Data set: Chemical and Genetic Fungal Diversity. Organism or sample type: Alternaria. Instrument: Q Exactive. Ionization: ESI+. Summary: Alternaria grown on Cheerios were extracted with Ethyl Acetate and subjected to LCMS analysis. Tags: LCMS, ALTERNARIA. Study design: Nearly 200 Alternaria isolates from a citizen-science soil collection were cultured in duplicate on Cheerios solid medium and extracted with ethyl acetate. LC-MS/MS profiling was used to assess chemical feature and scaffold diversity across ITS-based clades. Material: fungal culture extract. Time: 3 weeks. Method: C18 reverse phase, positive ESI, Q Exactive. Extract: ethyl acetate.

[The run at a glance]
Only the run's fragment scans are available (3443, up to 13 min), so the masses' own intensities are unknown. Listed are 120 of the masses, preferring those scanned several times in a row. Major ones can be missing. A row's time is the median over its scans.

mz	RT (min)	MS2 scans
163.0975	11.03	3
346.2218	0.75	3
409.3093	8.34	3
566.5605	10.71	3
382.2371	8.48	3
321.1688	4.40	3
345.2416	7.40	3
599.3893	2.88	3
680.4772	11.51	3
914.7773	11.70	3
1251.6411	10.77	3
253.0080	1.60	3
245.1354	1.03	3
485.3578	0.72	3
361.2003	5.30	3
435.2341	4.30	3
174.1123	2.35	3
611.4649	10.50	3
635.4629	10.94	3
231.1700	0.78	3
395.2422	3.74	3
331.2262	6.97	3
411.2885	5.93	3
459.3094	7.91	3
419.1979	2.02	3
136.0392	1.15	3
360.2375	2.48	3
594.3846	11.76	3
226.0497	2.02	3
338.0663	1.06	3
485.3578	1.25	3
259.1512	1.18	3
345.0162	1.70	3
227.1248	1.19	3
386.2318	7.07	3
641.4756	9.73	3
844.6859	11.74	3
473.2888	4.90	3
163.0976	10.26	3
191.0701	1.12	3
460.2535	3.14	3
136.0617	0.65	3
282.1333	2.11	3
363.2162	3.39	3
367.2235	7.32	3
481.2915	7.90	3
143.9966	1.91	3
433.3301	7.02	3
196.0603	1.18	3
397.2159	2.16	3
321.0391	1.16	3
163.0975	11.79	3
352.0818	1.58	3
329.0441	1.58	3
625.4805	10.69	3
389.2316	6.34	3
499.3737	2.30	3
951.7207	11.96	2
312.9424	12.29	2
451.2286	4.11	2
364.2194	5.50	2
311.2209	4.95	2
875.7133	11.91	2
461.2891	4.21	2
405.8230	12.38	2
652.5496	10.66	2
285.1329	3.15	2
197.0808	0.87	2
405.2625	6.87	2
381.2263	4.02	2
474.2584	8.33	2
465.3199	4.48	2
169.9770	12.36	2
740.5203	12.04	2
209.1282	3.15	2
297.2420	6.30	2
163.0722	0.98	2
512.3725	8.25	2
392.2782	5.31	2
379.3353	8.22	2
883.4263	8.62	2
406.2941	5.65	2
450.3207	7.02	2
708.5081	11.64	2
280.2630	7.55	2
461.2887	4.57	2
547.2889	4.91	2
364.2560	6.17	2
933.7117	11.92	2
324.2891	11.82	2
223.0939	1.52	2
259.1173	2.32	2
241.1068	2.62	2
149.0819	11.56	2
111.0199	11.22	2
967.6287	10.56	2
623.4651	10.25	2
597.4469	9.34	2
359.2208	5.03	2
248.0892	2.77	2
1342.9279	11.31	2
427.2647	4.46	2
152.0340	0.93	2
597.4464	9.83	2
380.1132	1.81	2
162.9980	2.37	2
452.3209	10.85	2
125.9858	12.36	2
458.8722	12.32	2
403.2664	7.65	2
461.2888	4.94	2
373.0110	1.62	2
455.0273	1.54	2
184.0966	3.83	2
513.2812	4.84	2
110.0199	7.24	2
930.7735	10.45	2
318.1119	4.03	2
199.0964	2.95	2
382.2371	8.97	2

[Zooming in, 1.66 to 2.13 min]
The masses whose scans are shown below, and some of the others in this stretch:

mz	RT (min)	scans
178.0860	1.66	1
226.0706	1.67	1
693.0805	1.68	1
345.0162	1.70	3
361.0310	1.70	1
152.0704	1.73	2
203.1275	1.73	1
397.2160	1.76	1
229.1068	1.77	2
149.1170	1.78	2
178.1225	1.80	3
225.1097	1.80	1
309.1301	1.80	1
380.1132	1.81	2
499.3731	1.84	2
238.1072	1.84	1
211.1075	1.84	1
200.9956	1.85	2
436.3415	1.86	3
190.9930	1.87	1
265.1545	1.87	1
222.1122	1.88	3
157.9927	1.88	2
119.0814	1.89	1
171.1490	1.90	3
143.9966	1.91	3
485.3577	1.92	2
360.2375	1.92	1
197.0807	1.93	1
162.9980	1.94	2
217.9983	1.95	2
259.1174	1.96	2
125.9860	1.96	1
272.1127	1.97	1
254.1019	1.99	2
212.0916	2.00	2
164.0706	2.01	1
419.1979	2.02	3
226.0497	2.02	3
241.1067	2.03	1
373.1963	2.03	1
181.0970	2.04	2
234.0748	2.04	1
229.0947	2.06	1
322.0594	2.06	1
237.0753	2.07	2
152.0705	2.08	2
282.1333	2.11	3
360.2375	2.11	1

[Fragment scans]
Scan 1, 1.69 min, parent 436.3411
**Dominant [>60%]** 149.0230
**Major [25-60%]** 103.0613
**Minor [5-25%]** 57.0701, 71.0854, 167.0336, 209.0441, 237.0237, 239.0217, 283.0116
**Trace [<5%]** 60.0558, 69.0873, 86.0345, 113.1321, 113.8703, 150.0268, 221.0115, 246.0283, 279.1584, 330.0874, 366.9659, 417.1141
C26H46NO4+; most likely C26H42O4 as [M+NH4]+. No structure assigned. Confidence 0.81.
Chance of each structure for C26H42O4 [M+NH4]+: 0.13 Dinonyl phthalate, CCCCCCCCCOC(=O)c1ccccc1C(=O)OCCCCCCCCC; 0.04 Di(2,6-dimethyl-4-heptyl) phthalate, CC(C)CC(CC(C)C)OC(=O)c1ccccc1C(=O)OC(CC(C)C)CC(C)C; 0.83 other
Peak formulas, by exact mass: 57.0701 = C4H9+; 71.0854 = C5H11+; 149.0230 = C8H5O3+; 167.0336 = C8H7O4+

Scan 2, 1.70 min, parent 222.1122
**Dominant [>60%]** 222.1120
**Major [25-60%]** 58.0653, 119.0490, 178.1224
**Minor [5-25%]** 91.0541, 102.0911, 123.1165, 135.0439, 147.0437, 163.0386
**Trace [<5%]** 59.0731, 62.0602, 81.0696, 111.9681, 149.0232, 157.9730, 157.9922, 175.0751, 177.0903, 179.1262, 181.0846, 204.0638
Composition C12H16NO3+; not identified further. Confidence 1.00.
Chance of each structure for C12H16NO3 [M]+: 0.09 C[N+](C)(C)CC(=O)c1ccc(C(=O)O)cc1 (in silico); 0.07 C[N+](C)(C)C(C(=O)O)C(=O)c1ccccc1 (in silico); 0.84 other
Peak formulas, by exact mass: 58.0653 = C3H8N+; 62.0602 = C2H8NO+; 81.0696 = C6H9+; 91.0541 = C7H7+; 102.0911 = C5H12NO+; 119.0490 = C8H7O+; 123.1165 = C9H15+ loss of C3HNO3; 135.0439 = C8H7O2+ loss of C4H9NO; 147.0437 = C9H7O2+ loss of C3H9NO; 149.0232 = C8H5O3+ loss of C4H11N; 163.0386 = C9H7O3+ loss of C3H9N; 175.0751 = C11H11O2+ loss of CH5NO; 178.1224 = C11H16NO+ loss of CO2; 222.1120 = C12H16NO3+ (precursor)

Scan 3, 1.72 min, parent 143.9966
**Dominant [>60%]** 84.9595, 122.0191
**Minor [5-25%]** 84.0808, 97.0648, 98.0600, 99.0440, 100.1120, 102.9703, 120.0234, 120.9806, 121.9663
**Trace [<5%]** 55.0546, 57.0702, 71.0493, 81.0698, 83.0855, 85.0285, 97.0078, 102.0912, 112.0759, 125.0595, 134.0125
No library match. Formula: undetermined.

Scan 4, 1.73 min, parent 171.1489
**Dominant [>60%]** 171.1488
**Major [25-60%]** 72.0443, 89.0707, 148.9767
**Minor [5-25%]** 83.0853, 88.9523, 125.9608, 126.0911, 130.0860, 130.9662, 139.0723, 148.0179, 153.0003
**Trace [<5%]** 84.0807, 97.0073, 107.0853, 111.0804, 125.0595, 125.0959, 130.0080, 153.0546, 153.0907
[M+H]+ of C9H18N2O; best candidate, uncertain: 3-Cyclohexyl-1,1-dimethylurea, CN(C)C(=O)NC1CCCCC1. Confidence 0.56.
Chance of each structure for C9H18N2O [M+H]+: 0.56 3-Cyclohexyl-1,1-dimethylurea, CN(C)C(=O)NC1CCCCC1; 0.44 other
Peak formulas, by exact mass: 72.0443 = C3H6NO+ loss of C6H13N; 83.0853 = C6H11+ loss of C3H8N2O; 84.0807 = C5H10N+ loss of C4H9NO; 89.0707 = C3H9N2O+ loss of C6H10; 107.0853 = C8H11+; 111.0804 = C7H11O+ loss of C2H8N2; 125.0959 = C8H13O+ loss of CH6N2; 126.0911 = C7H12NO+ loss of C2H7N; 171.1488 = C9H19N2O+ (precursor)

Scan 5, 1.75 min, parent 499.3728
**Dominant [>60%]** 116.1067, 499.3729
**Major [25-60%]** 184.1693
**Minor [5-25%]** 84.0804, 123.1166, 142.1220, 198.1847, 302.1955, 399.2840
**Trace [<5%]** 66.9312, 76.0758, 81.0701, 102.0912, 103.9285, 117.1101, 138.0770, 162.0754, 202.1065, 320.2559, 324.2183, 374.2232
C27H51N2O6+; most likely C27H50N2O6 as [M+H]+. No structure assigned. Confidence 0.94.
Peak formulas, by exact mass: 84.0804 = C5H10N+; 102.0912 = C5H12NO+; 116.1067 = C6H14NO+; 123.1166 = C9H15+; 142.1220 = C8H16NO+; 184.1693 = C11H22NO+; 198.1847 = C12H24NO+; 202.1065 = C9H16NO4+; 302.1955 = C15H28NO5+; 399.2840 = C21H39N2O5+; 499.3729 = C27H51N2O6+ (precursor)

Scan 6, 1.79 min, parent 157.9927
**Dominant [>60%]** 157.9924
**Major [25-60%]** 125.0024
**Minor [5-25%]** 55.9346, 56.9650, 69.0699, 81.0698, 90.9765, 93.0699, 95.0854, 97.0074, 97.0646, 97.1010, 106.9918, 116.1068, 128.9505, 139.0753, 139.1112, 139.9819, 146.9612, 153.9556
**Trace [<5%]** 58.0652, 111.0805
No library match. Formula: undetermined. Losses from the precursor: H2O to 139.9819.

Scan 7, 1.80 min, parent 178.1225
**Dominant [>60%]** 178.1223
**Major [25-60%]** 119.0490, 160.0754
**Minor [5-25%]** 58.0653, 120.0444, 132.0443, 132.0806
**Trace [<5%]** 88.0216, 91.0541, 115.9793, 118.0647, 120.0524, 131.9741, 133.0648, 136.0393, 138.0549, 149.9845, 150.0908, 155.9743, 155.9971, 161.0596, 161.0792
C11H16NO+; most likely C11H16NO as [M]+. No structure assigned. This scan alone may not settle the call. Confidence 0.71.
Chance of each structure for C11H16NO [M]+: 0.17 (2-formylphenyl)methyl-trimethylazanium, C[N+](C)(C)Cc1ccccc1C=O; 0.04 (3-formylphenyl)methyl-trimethylazanium, C[N+](C)(C)Cc1cccc(C=O)c1; 0.03 trimethyl(phenacyl)azanium, C[N+](C)(C)CC(=O)c1ccccc1; 0.76 other
Peak formulas, by exact mass: 58.0653 = C3H8N+; 91.0541 = C7H7+ loss of C4H9NO; 118.0647 = C8H8N+ loss of C3H8O; 119.0490 = C8H7O+ loss of C3H9N; 120.0444 = C7H6NO+ loss of C4H10; 132.0806 = C9H10N+ loss of C2H6O; 133.0648 = C9H9O+ loss of C2H7N; 150.0908 = C9H12NO+ loss of C2H4; 178.1223 = C11H16NO+ (precursor)

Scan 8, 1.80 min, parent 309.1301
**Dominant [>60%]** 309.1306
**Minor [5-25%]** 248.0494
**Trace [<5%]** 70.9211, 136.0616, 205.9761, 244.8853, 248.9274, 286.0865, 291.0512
Composition C14H22NaO6+; not identified further. This scan alone may not settle the call.

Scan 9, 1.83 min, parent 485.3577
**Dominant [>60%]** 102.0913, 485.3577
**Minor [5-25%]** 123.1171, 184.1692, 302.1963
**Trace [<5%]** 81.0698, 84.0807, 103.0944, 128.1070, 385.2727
[M+H]+ of C26H48N2O6, probably CC1(C)CC(OC(=O)CCC(=O)OC2CC(C)(C)N(CCO)C(C)(C)C2)CC(C)(C)N1CCO. Confidence 0.72.
Chance of each structure for C26H48N2O6 [M+H]+: 0.72 CC1(C)CC(OC(=O)CCC(=O)OC2CC(C)(C)N(CCO)C(C)(C)C2)CC(C)(C)N1CCO; 0.04 CCON1C(C)(C)CC(OC(=O)CCC(=O)OC2CC(C)(C)N(OCC)C(C)(C)C2)CC1(C)C; 0.24 other
Peak formulas, by exact mass: 102.0913 = C5H12NO+; 123.1171 = C9H15+; 184.1692 = C11H22NO+; 302.1963 = C15H28NO5+; 485.3577 = C26H49N2O6+ (precursor)

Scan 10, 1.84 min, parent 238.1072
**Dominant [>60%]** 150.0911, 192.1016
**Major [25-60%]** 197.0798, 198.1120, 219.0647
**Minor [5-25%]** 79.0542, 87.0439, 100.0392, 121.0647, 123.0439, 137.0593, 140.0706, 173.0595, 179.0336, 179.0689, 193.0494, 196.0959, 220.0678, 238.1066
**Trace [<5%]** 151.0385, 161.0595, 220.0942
Composition C12H16NO4+; not identified further. Confidence 1.00.
Peak formulas, by exact mass: 79.0542 = C6H7+; 87.0439 = C4H7O2+; 100.0392 = C4H6NO2+; 121.0647 = C8H9O+; 123.0439 = C7H7O2+; 137.0593 = C8H9O2+; 140.0706 = C7H10NO2+ loss of C5H6O2; 150.0911 = C9H12NO+ loss of C3H4O3; 161.0595 = C10H9O2+ loss of C2H7NO2; 173.0595 = C11H9O2+; 179.0336 = C9H7O4+ loss of C3H9N; 192.1016 = C11H14NO2+ loss of CH2O2; 193.0494 = C10H9O4+ loss of C2H7N; 196.0959 = C10H14NO3+ loss of C2H2O; 197.0798 = C10H13O4+ loss of C2H3N; 238.1066 = C12H16NO4+ (precursor)

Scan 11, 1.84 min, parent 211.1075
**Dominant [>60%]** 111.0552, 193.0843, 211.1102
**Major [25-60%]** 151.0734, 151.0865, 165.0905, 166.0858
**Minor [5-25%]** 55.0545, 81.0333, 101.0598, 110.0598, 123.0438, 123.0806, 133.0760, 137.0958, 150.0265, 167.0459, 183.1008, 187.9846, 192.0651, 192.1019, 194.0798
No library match. Formula: undetermined. Losses from the precursor: CH3NO to 166.0858, C2H4O2 to 151.0865. Fragments with one fitting formula: 151.0865 C8H11N2O+, 137.0958 C9H13O+, 133.0760 C8H9N2+, 123.0806 C8H11O+, 123.0438 C7H7O2+, 111.0552 C5H7N2O+, 110.0598 C6H8NO+, 101.0598 C5H9O2+, 81.0333 C5H5O+, 55.0545 C4H7+.

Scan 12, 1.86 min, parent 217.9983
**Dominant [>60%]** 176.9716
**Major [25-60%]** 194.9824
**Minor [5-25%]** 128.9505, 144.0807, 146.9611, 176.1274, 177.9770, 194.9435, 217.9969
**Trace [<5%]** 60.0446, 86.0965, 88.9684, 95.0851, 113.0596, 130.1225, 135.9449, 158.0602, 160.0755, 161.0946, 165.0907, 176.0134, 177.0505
Likely inorganic or metal-containing ion. Confidence 0.80.

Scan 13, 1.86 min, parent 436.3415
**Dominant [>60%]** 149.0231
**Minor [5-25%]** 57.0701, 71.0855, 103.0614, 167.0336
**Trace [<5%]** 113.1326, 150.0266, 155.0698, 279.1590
C26H46NO4+; most likely C26H42O4 as [M+NH4]+. No structure assigned. Confidence 0.93. Class: Benzene and substituted derivatives.
Chance of each structure for C26H42O4 [M+NH4]+: 0.11 Dinonyl phthalate, CCCCCCCCCOC(=O)c1ccccc1C(=O)OCCCCCCCCC; 0.05 Octyl decyl phthalate, CCCCCCCCCCOC(=O)c1ccccc1C(=O)OCCCCCCCC; 0.04 1-O-heptyl 2-O-undecyl benzene-1,2-dicarboxylate, CCCCCCCCCCCOC(=O)c1ccccc1C(=O)OCCCCCCC; 0.03 bis(2-ethylheptyl) benzene-1,2-dicarboxylate, CCCCCC(CC)COC(=O)c1ccccc1C(=O)OCC(CC)CCCCC; 0.77 other
Peak formulas, by exact mass: 57.0701 = C4H9+; 71.0855 = C5H11+; 149.0231 = C8H5O3+; 167.0336 = C8H7O4+

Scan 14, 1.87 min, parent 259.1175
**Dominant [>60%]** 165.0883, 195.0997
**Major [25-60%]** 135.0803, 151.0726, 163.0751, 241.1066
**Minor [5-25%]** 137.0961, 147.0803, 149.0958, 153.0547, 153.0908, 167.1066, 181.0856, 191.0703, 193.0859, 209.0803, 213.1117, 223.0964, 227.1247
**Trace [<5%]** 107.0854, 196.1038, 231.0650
C12H19O6+; most likely C12H18O6 as [M+H]+. No structure assigned.

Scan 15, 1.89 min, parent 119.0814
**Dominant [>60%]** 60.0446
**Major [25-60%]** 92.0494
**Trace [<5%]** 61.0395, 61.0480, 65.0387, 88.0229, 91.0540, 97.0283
Composition C4H11N2O2+; not identified further. Confidence 1.00.
Peak formulas, by exact mass: 60.0446 = C2H6NO+ loss of C2H5NO

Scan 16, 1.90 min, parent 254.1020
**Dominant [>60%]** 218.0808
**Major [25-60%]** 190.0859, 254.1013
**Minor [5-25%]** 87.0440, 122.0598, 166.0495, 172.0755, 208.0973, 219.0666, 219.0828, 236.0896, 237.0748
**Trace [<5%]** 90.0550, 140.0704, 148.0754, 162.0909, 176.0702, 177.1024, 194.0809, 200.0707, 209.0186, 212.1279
Composition C12H16NO5+; not identified further. Confidence 0.99.
Peak formulas, by exact mass: 87.0440 = C4H7O2+; 90.0550 = C3H8NO2+; 122.0598 = C7H8NO+; 140.0704 = C7H10NO2+; 148.0754 = C9H10NO+; 166.0495 = C8H8NO3+ loss of C4H8O2; 172.0755 = C11H10NO+; 190.0859 = C11H12NO2+ loss of CH2O2 + H2O; 194.0809 = C10H12NO3+ loss of C2H4O2; 208.0973 = C11H14NO3+ loss of CH2O2; 218.0808 = C12H12NO3+ loss of 2 H2O; 237.0748 = C12H13O5+ loss of NH3; 254.1013 = C12H16NO5+ (precursor)

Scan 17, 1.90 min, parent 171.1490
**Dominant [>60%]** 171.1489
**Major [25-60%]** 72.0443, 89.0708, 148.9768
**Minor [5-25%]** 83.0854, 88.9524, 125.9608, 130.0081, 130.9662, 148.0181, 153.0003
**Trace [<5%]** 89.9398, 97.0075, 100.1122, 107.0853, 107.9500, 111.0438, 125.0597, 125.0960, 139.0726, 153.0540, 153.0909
[M+H]+ of C9H18N2O; a weak lead is 3-Cyclohexyl-1,1-dimethylurea, CN(C)C(=O)NC1CCCCC1 or something close to it. Confidence 0.57.
Chance of each structure for C9H18N2O [M+H]+: 0.48 3-Cyclohexyl-1,1-dimethylurea, CN(C)C(=O)NC1CCCCC1; 0.52 other
Peak formulas, by exact mass: 72.0443 = C3H6NO+ loss of C6H13N; 83.0854 = C6H11+ loss of C3H8N2O; 89.0708 = C3H9N2O+ loss of C6H10; 100.1122 = C6H14N+ loss of C3H5NO; 107.0853 = C8H11+; 125.0960 = C8H13O+ loss of CH6N2; 171.1489 = C9H19N2O+ (precursor)

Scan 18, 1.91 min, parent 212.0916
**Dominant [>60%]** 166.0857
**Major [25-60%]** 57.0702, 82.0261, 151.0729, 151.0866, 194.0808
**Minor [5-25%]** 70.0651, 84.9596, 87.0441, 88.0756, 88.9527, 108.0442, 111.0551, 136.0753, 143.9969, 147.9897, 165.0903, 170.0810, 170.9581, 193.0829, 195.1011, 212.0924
Best ion formula, uncertain: C10H14NO4+. Confidence 0.85.
Chance of each structure for C10H13NO4 [M+H]+: 0.14 6-Maleimidocaproic acid, O=C(O)CCCCCN1C(=O)C=CC1=O; 0.86 other
Peak formulas, by exact mass: 57.0702 = C4H9+; 70.0651 = C4H8N+; 87.0441 = C4H7O2+; 88.0756 = C4H10NO+; 108.0442 = C6H6NO+; 136.0753 = C8H10NO+ loss of C2H4O3; 166.0857 = C9H12NO2+ loss of CH2O2; 170.0810 = C8H12NO3+ loss of C2H2O; 194.0808 = C10H12NO3+ loss of H2O; 212.0924 = C10H14NO4+ (precursor)

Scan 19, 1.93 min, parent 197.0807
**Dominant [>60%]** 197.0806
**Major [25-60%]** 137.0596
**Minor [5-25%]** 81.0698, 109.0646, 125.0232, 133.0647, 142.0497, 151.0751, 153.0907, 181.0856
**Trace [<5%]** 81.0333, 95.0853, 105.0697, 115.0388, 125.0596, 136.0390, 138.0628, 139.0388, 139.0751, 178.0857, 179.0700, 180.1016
C10H13O4+; most likely C10H12O4 as [M+H]+. No structure assigned. Confidence 0.91.
Peak formulas, by exact mass: 81.0333 = C5H5O+; 81.0698 = C6H9+; 95.0853 = C7H11+; 105.0697 = C8H9+ loss of C2H4O4; 109.0646 = C7H9O+ loss of C3H4O3; 115.0388 = C5H7O3+ loss of C5H6O; 125.0232 = C6H5O3+ loss of C4H8O; 125.0596 = C7H9O2+ loss of C3H4O2; 133.0647 = C9H9O+ loss of CH2O2 + H2O; 137.0596 = C8H9O2+ loss of C2H4O2; 139.0388 = C7H7O3+ loss of C3H6O; 139.0751 = C8H11O2+ loss of C2H2O2; 151.0751 = C9H11O2+ loss of CH2O2; 153.0907 = C9H13O2+ loss of CO2; 179.0700 = C10H11O3+ loss of H2O; 197.0806 = C10H13O4+ (precursor)

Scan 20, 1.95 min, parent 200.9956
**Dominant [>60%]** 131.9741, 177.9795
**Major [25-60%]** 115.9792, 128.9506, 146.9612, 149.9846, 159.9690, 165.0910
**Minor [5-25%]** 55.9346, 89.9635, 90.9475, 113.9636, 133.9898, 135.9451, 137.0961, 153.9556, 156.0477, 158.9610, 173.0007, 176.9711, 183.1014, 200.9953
Likely inorganic or metal-containing ion. Confidence 0.80.

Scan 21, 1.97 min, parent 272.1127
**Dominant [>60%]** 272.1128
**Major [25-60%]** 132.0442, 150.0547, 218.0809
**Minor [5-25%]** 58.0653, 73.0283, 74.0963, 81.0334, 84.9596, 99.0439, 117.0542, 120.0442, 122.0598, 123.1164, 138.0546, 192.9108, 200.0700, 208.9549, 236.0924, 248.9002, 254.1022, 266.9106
[M+H]+ of C12H17NO6; best candidate, uncertain: O=C(O)c1ccccc1NCC(O)C(O)C(O)CO. Confidence 0.69.
Chance of each structure for C12H17NO6 [M+H]+: 0.69 O=C(O)c1ccccc1NCC(O)C(O)C(O)CO; 0.31 other
Peak formulas, by exact mass: 58.0653 = C3H8N+; 73.0283 = C3H5O2+; 74.0963 = C4H12N+; 81.0334 = C5H5O+; 99.0439 = C5H7O2+; 117.0542 = C5H9O3+; 120.0442 = C7H6NO+; 122.0598 = C7H8NO+; 123.1164 = C9H15+; 132.0442 = C8H6NO+; 138.0546 = C7H8NO2+; 150.0547 = C8H8NO2+; 200.0700 = C12H10NO2+; 218.0809 = C12H12NO3+ loss of 3 H2O; 254.1022 = C12H16NO5+ loss of H2O; 272.1128 = C12H18NO6+ (precursor)

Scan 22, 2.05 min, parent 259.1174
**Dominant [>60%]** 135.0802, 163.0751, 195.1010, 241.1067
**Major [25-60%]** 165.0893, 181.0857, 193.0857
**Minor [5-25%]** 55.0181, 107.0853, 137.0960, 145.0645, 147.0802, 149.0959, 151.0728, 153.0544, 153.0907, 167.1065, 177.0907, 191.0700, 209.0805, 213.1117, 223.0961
C12H19O6+; most likely C12H18O6 as [M+H]+. No structure assigned. Confidence 0.95.
Peak formulas, by exact mass: 55.0181 = C3H3O+; 107.0853 = C8H11+; 135.0802 = C9H11O+; 137.0960 = C9H13O+; 145.0645 = C10H9O+; 147.0802 = C10H11O+; 149.0959 = C10H13O+; 153.0544 = C8H9O3+; 153.0907 = C9H13O2+; 163.0751 = C10H11O2+; 167.1065 = C10H15O2+ loss of C2H4O4; 177.0907 = C11H13O2+; 181.0857 = C10H13O3+ loss of C2H6O3; 191.0700 = C11H11O3+; 193.0857 = C11H13O3+; 195.1010 = C11H15O3+ loss of CH2O2 + H2O; 209.0805 = C11H13O4+; 213.1117 = C11H17O4+ loss of CH2O2; 223.0961 = C12H15O4+ loss of 2 H2O; 241.1067 = C12H17O5+ loss of H2O

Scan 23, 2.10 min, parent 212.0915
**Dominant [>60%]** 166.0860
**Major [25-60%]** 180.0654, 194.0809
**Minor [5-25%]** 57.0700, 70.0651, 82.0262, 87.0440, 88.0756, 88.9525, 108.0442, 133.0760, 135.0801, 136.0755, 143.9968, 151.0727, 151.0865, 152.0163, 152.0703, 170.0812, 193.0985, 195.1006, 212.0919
C10H14NO4+; most likely C10H13NO4 as [M+H]+. No structure assigned. Confidence 0.77.
Peak formulas, by exact mass: 57.0700 = C4H9+; 70.0651 = C4H8N+; 87.0440 = C4H7O2+; 88.0756 = C4H10NO+; 108.0442 = C6H6NO+; 135.0801 = C9H11O+ loss of CH3NO3; 136.0755 = C8H10NO+ loss of C2H4O3; 152.0703 = C8H10NO2+ loss of C2H4O2; 166.0860 = C9H12NO2+ loss of CH2O2; 170.0812 = C8H12NO3+ loss of C2H2O; 180.0654 = C9H10NO3+ loss of CH4O; 194.0809 = C10H12NO3+ loss of H2O; 212.0919 = C10H14NO4+ (precursor)

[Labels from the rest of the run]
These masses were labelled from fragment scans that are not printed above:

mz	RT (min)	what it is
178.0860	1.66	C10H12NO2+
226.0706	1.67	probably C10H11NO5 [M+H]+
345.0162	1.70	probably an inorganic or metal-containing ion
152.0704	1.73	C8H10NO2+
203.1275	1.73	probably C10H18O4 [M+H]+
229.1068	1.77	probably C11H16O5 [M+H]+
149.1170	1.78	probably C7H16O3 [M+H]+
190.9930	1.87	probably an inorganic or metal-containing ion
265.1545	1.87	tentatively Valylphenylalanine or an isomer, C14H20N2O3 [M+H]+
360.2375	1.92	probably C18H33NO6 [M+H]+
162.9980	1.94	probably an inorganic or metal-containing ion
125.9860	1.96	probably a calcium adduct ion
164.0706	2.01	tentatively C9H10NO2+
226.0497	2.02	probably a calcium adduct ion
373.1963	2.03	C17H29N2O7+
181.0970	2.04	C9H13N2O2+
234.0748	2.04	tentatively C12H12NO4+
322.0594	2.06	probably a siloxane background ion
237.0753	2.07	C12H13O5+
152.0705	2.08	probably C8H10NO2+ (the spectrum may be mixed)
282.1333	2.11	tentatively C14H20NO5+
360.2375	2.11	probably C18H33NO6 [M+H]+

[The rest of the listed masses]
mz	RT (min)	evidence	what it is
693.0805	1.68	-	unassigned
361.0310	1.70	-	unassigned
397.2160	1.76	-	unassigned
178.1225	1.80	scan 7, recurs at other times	probably C11H16NO [M]+ (perhaps background, or a peak's tail)
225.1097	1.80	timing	probably [M+Na]+ of the molecule that gives 203.1275 (C10H18O4)
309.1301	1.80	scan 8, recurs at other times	probably C14H22NaO6+ (perhaps background, or a peak's tail)
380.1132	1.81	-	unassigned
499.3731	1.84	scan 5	probably C27H50N2O6 [M+H]+
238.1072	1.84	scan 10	C12H16NO4+
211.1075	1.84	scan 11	unassigned
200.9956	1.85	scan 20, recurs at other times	probably an inorganic or metal-containing ion (perhaps background, or a peak's tail)
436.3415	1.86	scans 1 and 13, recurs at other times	probably C26H42O4 [M+NH4]+ (perhaps background, or a peak's tail)
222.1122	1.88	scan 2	C12H16NO3+
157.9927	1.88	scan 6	unassigned
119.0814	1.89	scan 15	C4H11N2O2+
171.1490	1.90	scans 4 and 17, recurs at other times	tentatively 3-Cyclohexyl-1,1-dimethylurea, C9H18N2O [M+H]+ (perhaps background, or a peak's tail)
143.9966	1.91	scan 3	unassigned
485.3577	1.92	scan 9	likely CC1(C)CC(OC(=O)CCC(=O)OC2CC(C)(C)N(CCO)C(C)(C)C2)CC(C)(C)N1CCO, C26H48N2O6 [M+H]+, usually a lab contaminant
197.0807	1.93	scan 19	probably C10H12O4 [M+H]+
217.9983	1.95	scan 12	probably an inorganic or metal-containing ion
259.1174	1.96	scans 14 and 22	probably C12H18O6 [M+H]+
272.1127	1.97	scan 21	tentatively O=C(O)c1ccccc1NCC(O)C(O)C(O)CO, C12H17NO6 [M+H]+
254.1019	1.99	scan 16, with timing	probably [M+H-H2O]+ of the molecule that gives 272.1127 (tentatively O=C(O)c1ccccc1NCC(O)C(O)C(O)CO)
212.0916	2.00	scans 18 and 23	probably C10H13NO4 [M+H]+
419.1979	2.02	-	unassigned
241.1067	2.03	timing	probably [M+H-H2O]+ of the molecule that gives 259.1174 (C12H18O6)
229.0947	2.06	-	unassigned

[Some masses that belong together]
- At 1.73 min, 2 masses probably come from one molecule, C10H18O4: 203.1275 [M+H]+ and 225.1097 [M+Na]+.
- At 1.96 min, 2 masses probably come from one molecule, C12H18O6: 259.1174 [M+H]+ and 241.1067 [M+H-H2O]+.
- At 1.97 min, 2 masses probably come from one molecule, tentatively O=C(O)c1ccccc1NCC(O)C(O)C(O)CO (C12H17NO6): 272.1127 [M+H]+ and 254.1019 [M+H-H2O]+.